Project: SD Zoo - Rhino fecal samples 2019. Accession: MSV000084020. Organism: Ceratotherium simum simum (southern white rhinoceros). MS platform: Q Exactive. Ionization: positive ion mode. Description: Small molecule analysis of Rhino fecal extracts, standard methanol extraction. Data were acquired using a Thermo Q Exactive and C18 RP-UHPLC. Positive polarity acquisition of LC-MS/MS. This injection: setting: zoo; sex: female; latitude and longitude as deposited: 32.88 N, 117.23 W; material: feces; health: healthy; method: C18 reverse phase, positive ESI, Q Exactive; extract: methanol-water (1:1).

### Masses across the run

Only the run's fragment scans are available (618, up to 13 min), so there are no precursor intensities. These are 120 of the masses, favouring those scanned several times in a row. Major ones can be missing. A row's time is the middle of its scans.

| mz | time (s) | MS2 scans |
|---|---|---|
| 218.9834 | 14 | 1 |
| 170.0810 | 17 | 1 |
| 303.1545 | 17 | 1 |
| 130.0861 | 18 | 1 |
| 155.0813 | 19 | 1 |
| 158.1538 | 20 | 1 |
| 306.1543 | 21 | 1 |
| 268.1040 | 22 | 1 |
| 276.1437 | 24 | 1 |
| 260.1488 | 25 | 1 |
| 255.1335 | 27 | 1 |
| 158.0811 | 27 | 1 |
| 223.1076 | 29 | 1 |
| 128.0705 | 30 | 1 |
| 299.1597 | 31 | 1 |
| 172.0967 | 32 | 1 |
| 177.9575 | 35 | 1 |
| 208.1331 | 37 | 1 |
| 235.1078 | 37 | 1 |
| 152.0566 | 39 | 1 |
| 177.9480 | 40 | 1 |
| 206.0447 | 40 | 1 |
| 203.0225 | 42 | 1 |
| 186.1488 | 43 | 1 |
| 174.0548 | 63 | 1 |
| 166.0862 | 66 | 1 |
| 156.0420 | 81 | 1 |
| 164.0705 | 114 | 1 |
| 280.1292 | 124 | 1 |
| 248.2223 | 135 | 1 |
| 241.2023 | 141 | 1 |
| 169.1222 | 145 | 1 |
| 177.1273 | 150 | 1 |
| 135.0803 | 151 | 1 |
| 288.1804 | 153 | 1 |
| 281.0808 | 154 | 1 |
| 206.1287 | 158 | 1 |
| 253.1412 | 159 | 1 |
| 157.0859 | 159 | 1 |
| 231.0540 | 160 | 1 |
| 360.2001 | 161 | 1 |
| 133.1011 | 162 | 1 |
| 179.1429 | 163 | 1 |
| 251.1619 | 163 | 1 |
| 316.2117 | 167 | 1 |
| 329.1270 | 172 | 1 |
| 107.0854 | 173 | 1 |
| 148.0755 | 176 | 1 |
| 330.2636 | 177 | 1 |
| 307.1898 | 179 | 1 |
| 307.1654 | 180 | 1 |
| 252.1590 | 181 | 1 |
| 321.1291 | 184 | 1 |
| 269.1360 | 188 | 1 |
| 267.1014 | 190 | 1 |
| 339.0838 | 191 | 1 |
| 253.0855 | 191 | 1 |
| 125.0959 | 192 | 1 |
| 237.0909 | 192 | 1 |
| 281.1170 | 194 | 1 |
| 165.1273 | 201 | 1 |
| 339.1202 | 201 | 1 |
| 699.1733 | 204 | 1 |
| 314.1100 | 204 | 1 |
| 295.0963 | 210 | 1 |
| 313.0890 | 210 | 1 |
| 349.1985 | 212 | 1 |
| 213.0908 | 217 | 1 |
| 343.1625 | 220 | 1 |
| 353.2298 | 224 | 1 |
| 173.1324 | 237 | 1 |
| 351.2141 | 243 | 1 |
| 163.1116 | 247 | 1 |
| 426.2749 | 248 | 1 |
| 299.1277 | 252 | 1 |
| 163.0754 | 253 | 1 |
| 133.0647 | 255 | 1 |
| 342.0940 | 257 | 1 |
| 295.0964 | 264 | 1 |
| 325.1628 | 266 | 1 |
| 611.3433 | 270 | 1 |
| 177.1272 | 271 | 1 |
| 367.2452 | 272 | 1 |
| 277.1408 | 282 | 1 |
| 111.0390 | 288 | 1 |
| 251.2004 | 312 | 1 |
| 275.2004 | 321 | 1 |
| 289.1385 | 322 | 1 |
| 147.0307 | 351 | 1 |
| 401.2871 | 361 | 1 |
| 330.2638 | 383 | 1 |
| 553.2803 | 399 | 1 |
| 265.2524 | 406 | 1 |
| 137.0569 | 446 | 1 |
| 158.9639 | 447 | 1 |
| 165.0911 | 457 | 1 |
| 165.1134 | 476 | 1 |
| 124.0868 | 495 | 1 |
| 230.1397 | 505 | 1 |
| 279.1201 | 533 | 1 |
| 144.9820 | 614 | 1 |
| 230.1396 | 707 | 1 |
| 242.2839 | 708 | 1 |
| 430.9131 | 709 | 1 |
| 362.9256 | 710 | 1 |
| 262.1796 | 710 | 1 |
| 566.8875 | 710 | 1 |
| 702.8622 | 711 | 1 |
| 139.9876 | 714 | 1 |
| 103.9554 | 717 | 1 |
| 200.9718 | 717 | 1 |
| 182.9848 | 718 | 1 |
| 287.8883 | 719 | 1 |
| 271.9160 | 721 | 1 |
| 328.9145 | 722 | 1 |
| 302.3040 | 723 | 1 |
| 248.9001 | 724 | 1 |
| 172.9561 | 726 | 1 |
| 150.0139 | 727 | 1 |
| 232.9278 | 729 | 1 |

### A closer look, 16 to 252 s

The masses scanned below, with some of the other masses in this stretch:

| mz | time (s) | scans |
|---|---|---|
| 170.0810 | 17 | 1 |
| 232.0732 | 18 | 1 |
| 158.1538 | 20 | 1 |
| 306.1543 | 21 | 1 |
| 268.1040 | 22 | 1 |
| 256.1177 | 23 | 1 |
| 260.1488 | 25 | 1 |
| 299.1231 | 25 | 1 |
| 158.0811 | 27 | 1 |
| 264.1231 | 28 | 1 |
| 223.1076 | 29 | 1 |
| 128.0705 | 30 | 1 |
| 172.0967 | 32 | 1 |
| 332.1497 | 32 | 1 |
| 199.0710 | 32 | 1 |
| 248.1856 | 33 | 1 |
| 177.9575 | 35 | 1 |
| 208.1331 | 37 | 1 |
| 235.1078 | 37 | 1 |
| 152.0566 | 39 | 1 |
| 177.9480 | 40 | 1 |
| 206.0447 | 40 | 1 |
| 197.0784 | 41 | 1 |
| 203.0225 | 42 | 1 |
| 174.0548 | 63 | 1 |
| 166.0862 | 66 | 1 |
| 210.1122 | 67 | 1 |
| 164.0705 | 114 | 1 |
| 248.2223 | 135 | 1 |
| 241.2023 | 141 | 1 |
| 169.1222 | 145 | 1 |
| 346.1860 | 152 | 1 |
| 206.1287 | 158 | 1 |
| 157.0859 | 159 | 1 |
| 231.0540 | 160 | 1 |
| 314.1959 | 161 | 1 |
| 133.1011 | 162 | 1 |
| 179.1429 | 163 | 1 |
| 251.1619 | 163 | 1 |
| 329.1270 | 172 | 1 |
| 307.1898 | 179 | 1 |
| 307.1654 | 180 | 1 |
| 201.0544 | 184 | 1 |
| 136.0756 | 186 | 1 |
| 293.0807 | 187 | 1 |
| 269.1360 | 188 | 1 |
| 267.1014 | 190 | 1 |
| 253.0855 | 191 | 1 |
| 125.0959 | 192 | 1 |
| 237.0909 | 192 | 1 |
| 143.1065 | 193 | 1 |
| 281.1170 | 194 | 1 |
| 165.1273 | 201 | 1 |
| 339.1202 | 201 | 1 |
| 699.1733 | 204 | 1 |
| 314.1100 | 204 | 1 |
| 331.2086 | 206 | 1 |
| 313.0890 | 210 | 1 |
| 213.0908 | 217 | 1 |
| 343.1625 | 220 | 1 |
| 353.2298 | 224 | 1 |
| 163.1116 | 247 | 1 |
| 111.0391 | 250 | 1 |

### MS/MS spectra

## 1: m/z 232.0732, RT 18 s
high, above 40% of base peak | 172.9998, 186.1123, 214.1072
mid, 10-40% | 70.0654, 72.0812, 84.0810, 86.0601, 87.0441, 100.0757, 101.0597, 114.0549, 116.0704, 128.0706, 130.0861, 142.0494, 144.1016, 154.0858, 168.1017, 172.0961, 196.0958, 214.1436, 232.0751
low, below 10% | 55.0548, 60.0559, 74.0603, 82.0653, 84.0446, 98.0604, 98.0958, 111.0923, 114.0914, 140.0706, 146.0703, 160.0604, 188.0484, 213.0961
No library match. Formula: undetermined. Mass differences fit HCl to 196.0958, C3H9N to 172.9998. Fragments with one fitting formula: 154.0858 C8H12NO2+, 144.1016 C7H14NO2+, 142.0494 C6H8NO3+, 140.0706 C7H10NO2+, 130.0861 C6H12NO2+, 128.0706 C6H10NO2+, 116.0704 C5H10NO2+, 114.0914 C6H12NO+, 114.0549 C5H8NO2+, 101.0597 C5H9O2+, 100.0757 C5H10NO+, 98.0604 C5H8NO+, 87.0441 C4H7O2+, 86.0601 C4H8NO+, 84.0810 C5H10N+, 84.0446 C4H6NO+, 82.0653 C5H8N+, 74.0603 C3H8NO+, 72.0812 C4H10N+, 70.0654 C4H8N+. Possible markers: 84.0810 (lysine or pipecolate immonium), 70.0654 (proline immonium).

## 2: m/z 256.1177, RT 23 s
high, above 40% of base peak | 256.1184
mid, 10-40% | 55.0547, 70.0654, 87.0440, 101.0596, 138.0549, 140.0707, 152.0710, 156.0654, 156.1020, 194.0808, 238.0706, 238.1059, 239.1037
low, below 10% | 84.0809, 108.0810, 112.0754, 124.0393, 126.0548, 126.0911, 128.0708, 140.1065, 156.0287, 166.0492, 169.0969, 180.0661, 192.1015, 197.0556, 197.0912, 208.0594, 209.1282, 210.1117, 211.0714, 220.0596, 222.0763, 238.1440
C12H18NO5+; most likely C12H17NO5 as [M+H]+. No structure assigned.
Peak assignments: 256.1184 C12H18NO5+ (precursor) | 222.0763 C11H12NO4+ | 210.1117 C11H16NO3+ loss of CH2O2 | 208.0594 C10H10NO4+ | 194.0808 C10H12NO3+ loss of C2H6O2 | 192.1015 C11H14NO2+ loss of CH2O2 + H2O | 180.0661 C9H10NO3+ loss of C3H8O2 | 166.0492 C8H8NO3+ loss of C4H10O2 | 156.1020 C8H14NO2+ loss of C4H4O3 | 156.0654 C7H10NO3+ loss of C5H8O2 | 156.0287 C6H6NO4+ loss of C6H12O | 152.0710 C8H10NO2+ loss of C4H8O3 | 140.1065 C8H14NO+ loss of C4H4O4 | 140.0707 C7H10NO2+ loss of C5H8O3 | 138.0549 C7H8NO2+ loss of C5H10O3 | 128.0708 C6H10NO2+ loss of C6H8O3 | 126.0911 C7H12NO+ loss of C5H6O4 | 126.0548 C6H8NO2+ loss of C6H10O3 | 124.0393 C6H6NO2+ loss of C6H12O3 | 112.0754 C6H10NO+ loss of C6H8O4 | 108.0810 C7H10N+ loss of C5H8O5 | 101.0596 C5H9O2+ loss of C7H9NO3 | 87.0440 C4H7O2+ loss of C8H11NO3 | 84.0809 C5H10N+ loss of C7H8O5 | 70.0654 C4H8N+ loss of C8H10O5 | 55.0547 C4H7+

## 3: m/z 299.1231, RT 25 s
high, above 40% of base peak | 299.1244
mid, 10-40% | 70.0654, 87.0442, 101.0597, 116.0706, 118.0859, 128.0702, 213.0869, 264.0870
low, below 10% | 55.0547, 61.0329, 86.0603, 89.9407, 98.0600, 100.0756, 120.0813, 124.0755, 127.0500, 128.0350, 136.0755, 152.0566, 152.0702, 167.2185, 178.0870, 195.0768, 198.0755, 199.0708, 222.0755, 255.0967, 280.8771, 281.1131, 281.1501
Tentative composition C13H19N2O6+.
Peak assignments: 299.1244 C13H19N2O6+ (precursor) | 281.1131 C13H17N2O5+ loss of H2O | 264.0870 C13H14NO5+ loss of H2O + NH3 | 255.0967 C11H15N2O5+ loss of C2H4O | 222.0755 C11H12NO4+ loss of C2H7NO2 | 213.0869 C9H13N2O4+ loss of C4H6O2 | 199.0708 C8H11N2O4+ loss of C5H8O2 | 198.0755 C9H12NO4+ loss of C4H7NO2 | 195.0768 C9H11N2O3+ loss of C4H8O3 | 178.0870 C10H12NO2+ loss of C3H7NO4 | 152.0702 C8H10NO2+ loss of C5H9NO4 | 136.0755 C8H10NO+ loss of C5H9NO5 | 128.0702 C6H10NO2+ loss of C7H9NO4 | 128.0350 C5H6NO3+ loss of C8H13NO3 | 127.0500 C5H7N2O2+ loss of C8H12O4 | 124.0755 C7H10NO+ loss of C6H9NO5 | 120.0813 C8H10N+ loss of C5H9NO6 | 118.0859 C5H12NO2+ loss of C8H7NO4 | 116.0706 C5H10NO2+ loss of C8H9NO4 | 101.0597 C5H9O2+ loss of C8H10N2O4 | 100.0756 C5H10NO+ loss of C8H9NO5 | 98.0600 C5H8NO+ | 87.0442 C4H7O2+ | 86.0603 C4H8NO+ | 70.0654 C4H8N+ | 55.0547 C4H7+

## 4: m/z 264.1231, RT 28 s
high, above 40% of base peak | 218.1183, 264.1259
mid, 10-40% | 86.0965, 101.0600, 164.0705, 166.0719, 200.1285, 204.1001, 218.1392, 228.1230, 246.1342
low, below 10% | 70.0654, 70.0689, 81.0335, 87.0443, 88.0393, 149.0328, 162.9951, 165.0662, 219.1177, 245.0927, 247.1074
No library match. Formula: undetermined. Mass differences fit CH2O2 to 218.1183. Fragments with one fitting formula: 101.0600 C5H9O2+, 88.0393 C3H6NO2+, 87.0443 C4H7O2+, 86.0965 C5H12N+, 81.0335 C5H5O+, 70.0654 C4H8N+.

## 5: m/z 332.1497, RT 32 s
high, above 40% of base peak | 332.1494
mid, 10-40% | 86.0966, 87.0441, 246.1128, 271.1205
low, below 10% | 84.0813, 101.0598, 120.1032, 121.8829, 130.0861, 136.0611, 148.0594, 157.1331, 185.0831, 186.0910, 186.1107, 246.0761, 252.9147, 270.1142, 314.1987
Tentative composition C18H22NO5+. This scan alone may not settle the call.
Peak assignments: 332.1494 C18H22NO5+ (precursor) | 271.1205 C16H17NO3+• | 246.1128 C14H16NO3+ loss of C4H6O2 | 246.0761 C13H12NO4+ loss of C5H10O | 186.0910 C12H12NO+ loss of C6H10O4 | 185.0831 C12H11NO+• | 148.0594 C5H10NO4+ loss of C13H12O | 136.0611 C4H10NO4+ loss of C14H12O | 130.0861 C6H12NO2+ | 101.0598 C5H9O2+ | 87.0441 C4H7O2+ | 86.0966 C5H12N+ | 84.0813 C5H10N+

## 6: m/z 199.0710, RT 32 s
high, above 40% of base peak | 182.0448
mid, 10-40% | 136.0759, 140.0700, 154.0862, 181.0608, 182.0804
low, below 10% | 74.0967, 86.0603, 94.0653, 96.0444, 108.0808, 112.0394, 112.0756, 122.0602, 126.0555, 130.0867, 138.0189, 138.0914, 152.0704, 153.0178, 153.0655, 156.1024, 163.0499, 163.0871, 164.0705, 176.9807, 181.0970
C8H11N2O4+; most likely C8H10N2O4 as [M+H]+. No structure assigned.
Peak assignments: 182.0448 C8H8NO4+ loss of NH3 | 181.0608 C8H9N2O3+ loss of H2O | 163.0499 C8H7N2O2+ loss of 2 H2O | 153.0655 C7H9N2O2+ loss of CH2O2 | 153.0178 C7H5O4+ loss of CH6N2 | 140.0700 C7H10NO2+ loss of CHNO2 | 138.0189 C6H4NO3+ loss of C2H7NO | 126.0555 C6H8NO2+ loss of C2H3NO2 | 122.0602 C7H8NO+ loss of CH3NO3 | 112.0756 C6H10NO+ loss of C2HNO3 | 112.0394 C5H6NO2+ loss of C3H5NO2 | 108.0808 C7H10N+ loss of CHNO4 | 96.0444 C5H6NO+ loss of C3H5NO3 | 94.0653 C6H8N+ loss of C2H3NO4 | 86.0603 C4H8NO+ loss of C4H3NO3

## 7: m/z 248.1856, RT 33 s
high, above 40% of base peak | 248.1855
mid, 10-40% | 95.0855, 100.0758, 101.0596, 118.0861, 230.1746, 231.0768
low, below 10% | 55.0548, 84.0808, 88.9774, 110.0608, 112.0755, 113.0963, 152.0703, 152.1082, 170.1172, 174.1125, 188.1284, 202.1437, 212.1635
Ion formula C12H26NO4+; adduct and structure open.
Peak assignments: 248.1855 C12H26NO4+ (precursor) | 230.1746 C12H24NO3+ loss of H2O | 212.1635 C12H22NO2+ loss of 2 H2O | 202.1437 C10H20NO3+ loss of C2H6O | 188.1284 C9H18NO3+ loss of C3H8O | 174.1125 C8H16NO3+ loss of C4H10O | 170.1172 C9H16NO2+ | 118.0861 C5H12NO2+ loss of C7H14O2 | 113.0963 C7H13O+ loss of C5H13NO3 | 112.0755 C6H10NO+ | 110.0608 C6H8NO+ | 101.0596 C5H9O2+ loss of C7H17NO2 | 100.0758 C5H10NO+ loss of C7H16O3 | 95.0855 C7H11+ | 84.0808 C5H10N+ loss of C7H16O4 | 55.0548 C4H7+ loss of C8H19NO4

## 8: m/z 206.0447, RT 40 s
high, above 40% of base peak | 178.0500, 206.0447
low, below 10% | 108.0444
C10H8NO4+; most likely C10H7NO4 as [M+H]+. No structure assigned.
Peak assignments: 206.0447 C10H8NO4+ (precursor) | 178.0500 C9H8NO3+ loss of CO | 108.0444 C6H6NO+ loss of C4H2O3
Structure candidates for C10H7NO4 [M+H]+, most likely first: xanthurenic acid, O=C(O)c1cc(O)c2cccc(O)c2n1 41% | 4,8-dioxo-1,5-dihydroquinoline-2-carboxylic acid, O=C(O)c1cc(=O)c2c([nH]1)C(=O)C=CC2 15% | something else 44%

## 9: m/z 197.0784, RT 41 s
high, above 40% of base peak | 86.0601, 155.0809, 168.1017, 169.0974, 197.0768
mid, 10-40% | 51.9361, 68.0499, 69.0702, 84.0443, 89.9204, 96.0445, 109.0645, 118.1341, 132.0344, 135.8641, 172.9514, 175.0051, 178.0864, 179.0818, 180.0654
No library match. Formula: undetermined. Fragments with one fitting formula: 86.0601 C4H8NO+, 69.0702 C5H9+, 68.0499 C4H6N+.

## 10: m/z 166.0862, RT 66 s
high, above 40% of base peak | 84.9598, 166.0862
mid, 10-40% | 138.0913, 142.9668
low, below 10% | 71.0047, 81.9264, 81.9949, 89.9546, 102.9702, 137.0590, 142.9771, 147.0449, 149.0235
C9H12NO2+; most likely C9H11NO2 as [M+H]+. No structure assigned.

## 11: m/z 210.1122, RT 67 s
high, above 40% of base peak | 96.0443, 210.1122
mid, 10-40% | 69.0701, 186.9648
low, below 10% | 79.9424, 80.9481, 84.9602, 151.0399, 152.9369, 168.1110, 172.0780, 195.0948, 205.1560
C11H16NO3+; most likely C11H15NO3 as [M+H]+. No structure assigned. This scan alone may not settle the call.
Peak assignments: 210.1122 C11H16NO3+ (precursor) | 96.0443 C5H6NO+ loss of C6H10O2 | 69.0701 C5H9+ loss of C6H7NO3

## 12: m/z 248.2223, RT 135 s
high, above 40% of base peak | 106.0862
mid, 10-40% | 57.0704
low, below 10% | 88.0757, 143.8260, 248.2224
Tentative composition C13H30NO3+.
Peak assignments: 248.2224 C13H30NO3+ (precursor) | 106.0862 C4H12NO2+ loss of C9H18O | 88.0757 C4H10NO+ loss of C9H20O2 | 57.0704 C4H9+ loss of C9H21NO3

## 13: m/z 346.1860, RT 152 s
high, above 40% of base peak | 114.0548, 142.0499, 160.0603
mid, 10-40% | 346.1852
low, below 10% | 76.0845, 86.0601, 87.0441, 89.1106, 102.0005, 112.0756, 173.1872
Tentative composition C16H28NO7+. The call may need more than this one scan.
Peak assignments: 346.1852 C16H28NO7+ (precursor) | 160.0603 C6H10NO4+ loss of C10H18O3 | 87.0441 C4H7O2+

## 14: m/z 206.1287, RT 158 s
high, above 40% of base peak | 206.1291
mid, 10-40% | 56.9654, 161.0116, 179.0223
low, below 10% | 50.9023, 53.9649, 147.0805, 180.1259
Tentative composition C11H16N3O+. This ion alone may not settle the call.

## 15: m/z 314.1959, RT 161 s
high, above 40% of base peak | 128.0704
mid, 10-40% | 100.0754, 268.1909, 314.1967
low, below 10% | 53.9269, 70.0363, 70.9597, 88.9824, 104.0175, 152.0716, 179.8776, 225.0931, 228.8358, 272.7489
C16H28NO5+; most likely C16H27NO5 as [M+H]+. No structure assigned. This scan alone may not settle the call.
Peak assignments: 314.1967 C16H28NO5+ (precursor) | 268.1909 C15H26NO3+ loss of CH2O2 | 128.0704 C6H10NO2+ loss of C10H18O3 | 100.0754 C5H10NO+

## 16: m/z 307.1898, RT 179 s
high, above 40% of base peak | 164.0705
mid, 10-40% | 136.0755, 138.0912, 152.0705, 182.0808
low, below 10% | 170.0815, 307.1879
Tentative composition C18H27O4+. This scan alone may not settle the call. Some main peaks are unassigned, so the spectrum may be mixed.

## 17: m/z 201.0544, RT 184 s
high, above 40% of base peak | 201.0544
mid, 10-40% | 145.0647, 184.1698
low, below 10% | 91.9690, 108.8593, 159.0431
C12H9O3+; most likely C12H8O3 as [M+H]+. No structure assigned.

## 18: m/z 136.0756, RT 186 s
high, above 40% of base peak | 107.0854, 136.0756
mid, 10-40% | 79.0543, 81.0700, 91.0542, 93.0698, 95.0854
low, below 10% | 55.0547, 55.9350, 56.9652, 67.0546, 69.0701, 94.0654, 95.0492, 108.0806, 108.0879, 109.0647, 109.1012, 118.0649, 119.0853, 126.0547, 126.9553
Ion formula C8H10NO+; adduct and structure open.
Peak assignments: 136.0756 C8H10NO+ (precursor) | 118.0649 C8H8N+ loss of H2O | 109.0647 C7H9O+ loss of HCN | 108.0806 C7H10N+ loss of CO | 95.0492 C6H7O+ loss of C2H3N | 94.0654 C6H8N+ loss of C2H2O | 93.0698 C7H9+ loss of HNCO | 91.0542 C7H7+ loss of CH3NO | 81.0700 C6H9+ loss of C2HNO | 79.0543 C6H7+ loss of C2H3NO | 69.0701 C5H9+ loss of C3HNO | 67.0546 C5H7+ loss of C3H3NO | 55.0547 C4H7+ loss of C4H3NO

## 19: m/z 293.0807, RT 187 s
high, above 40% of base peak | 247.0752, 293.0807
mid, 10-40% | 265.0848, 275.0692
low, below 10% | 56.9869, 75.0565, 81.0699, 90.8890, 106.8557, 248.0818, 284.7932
C18H13O4+; most likely C18H12O4 as [M+H]+. No structure assigned.
Peak assignments: 293.0807 C18H13O4+ (precursor) | 275.0692 C18H11O3+ loss of H2O | 265.0848 C17H13O3+ loss of CO | 247.0752 C17H11O2+ loss of CH2O2
Structure candidates for C18H12O4 [M+H]+, most likely first: Polyporic acid, O=C1C(O)=C(c2ccccc2)C(=O)C(O)=C1c1ccccc1 46% | Tanshinol A, Cc1coc2c1C(=O)C(=O)c1c-2ccc2c(CO)cccc12 16% | 2,3-dihydroxy-2,3-dihydrochrysene-1,4-dione, O=C1c2ccc3c(ccc4ccccc43)c2C(=O)C(O)C1O 5% | something else 33%

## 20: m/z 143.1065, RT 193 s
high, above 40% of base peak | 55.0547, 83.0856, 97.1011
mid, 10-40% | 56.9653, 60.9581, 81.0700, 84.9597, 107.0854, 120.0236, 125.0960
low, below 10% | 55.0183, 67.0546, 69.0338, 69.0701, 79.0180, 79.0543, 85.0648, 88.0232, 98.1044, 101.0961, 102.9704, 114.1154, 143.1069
C8H15O2+; most likely C8H14O2 as [M+H]+. No structure assigned.
Peak assignments: 143.1069 C8H15O2+ (precursor) | 125.0960 C8H13O+ loss of H2O | 107.0854 C8H11+ loss of 2 H2O | 101.0961 C6H13O+ loss of C2H2O | 97.1011 C7H13+ loss of CH2O2 | 85.0648 C5H9O+ loss of C3H6O | 83.0856 C6H11+ loss of C2H4O2 | 81.0700 C6H9+ loss of C2H6O2 | 79.0543 C6H7+ | 69.0701 C5H9+ loss of C3H6O2 | 69.0338 C4H5O+ loss of C4H10O | 67.0546 C5H7+ loss of C3H8O2 | 55.0547 C4H7+ loss of C4H8O2 | 55.0183 C3H3O+ loss of C5H12O
Structure candidates for C8H14O2 [M+H]+, most likely first: CCCC1CCCC(=O)O1 11% | something else 89%

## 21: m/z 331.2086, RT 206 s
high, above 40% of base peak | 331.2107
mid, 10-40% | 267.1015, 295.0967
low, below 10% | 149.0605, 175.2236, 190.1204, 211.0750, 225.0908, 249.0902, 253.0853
Ion formula C15H32NaO6+; adduct and structure open. This ion alone may not settle the call.

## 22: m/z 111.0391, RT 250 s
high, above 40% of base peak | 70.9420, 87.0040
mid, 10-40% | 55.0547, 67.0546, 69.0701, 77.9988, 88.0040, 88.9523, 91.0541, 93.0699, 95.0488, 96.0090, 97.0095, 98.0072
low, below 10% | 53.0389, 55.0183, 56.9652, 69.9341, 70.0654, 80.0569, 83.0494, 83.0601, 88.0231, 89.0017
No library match. Formula: undetermined.

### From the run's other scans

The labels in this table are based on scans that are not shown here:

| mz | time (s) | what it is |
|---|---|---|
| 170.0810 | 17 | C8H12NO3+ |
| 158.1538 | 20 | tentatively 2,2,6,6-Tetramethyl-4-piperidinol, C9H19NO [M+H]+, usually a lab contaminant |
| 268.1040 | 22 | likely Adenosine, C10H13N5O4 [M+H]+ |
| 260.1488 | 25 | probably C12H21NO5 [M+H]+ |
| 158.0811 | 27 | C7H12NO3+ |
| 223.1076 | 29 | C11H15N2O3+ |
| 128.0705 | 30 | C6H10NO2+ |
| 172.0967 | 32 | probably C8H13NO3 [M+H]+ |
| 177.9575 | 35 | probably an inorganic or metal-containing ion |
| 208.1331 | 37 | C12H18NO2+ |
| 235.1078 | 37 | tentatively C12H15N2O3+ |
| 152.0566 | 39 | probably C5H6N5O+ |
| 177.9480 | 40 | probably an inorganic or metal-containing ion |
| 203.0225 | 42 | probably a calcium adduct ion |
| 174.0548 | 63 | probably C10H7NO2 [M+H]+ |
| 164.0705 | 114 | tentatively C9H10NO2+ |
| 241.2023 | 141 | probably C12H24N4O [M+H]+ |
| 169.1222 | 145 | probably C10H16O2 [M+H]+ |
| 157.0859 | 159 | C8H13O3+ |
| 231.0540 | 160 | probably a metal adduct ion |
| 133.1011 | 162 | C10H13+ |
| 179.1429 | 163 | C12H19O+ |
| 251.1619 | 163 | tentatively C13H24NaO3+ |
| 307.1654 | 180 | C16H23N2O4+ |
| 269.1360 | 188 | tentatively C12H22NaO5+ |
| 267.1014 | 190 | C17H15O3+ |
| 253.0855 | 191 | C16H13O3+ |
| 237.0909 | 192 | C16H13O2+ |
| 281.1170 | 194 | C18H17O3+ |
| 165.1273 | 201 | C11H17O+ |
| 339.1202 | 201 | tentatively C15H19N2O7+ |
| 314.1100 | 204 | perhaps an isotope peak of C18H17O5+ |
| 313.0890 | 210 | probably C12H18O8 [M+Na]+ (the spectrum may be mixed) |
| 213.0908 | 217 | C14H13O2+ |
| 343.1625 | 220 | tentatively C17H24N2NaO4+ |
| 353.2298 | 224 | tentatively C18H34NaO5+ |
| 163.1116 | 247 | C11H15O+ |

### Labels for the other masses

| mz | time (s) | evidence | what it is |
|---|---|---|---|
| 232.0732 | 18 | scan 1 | not assigned |
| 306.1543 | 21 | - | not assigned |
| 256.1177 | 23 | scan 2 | probably C12H17NO5 [M+H]+ |
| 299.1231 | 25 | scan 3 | tentatively C13H19N2O6+ |
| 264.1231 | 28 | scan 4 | not assigned |
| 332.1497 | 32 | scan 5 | tentatively C18H22NO5+ |
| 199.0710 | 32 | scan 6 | probably C8H10N2O4 [M+H]+ |
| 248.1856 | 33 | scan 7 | C12H26NO4+ |
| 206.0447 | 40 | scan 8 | probably C10H7NO4 [M+H]+ |
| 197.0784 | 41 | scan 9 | not assigned |
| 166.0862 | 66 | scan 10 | probably C9H11NO2 [M+H]+ |
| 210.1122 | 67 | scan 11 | probably C11H15NO3 [M+H]+ |
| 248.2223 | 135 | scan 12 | tentatively C13H30NO3+ |
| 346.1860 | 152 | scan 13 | tentatively C16H28NO7+ |
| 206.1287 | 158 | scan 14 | tentatively C11H16N3O+ |
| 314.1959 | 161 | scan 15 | probably C16H27NO5 [M+H]+ |
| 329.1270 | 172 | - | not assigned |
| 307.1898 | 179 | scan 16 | tentatively C18H27O4+ (the spectrum may be mixed) |
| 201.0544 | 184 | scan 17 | probably C12H8O3 [M+H]+ |
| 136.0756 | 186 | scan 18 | C8H10NO+ |
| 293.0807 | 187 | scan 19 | probably C18H12O4 [M+H]+ |
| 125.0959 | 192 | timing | probably [M+H-H2O]+ of the molecule that gives 143.1065 (C8H14O2) |
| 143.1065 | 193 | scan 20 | probably C8H14O2 [M+H]+ |
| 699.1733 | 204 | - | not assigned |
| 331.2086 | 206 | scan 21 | probably C15H32NaO6+ |
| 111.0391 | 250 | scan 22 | not assigned |

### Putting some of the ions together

- At 193 s, 2 masses probably come from one molecule, C8H14O2: 143.1065 [M+H]+ and 125.0959 [M+H-H2O]+.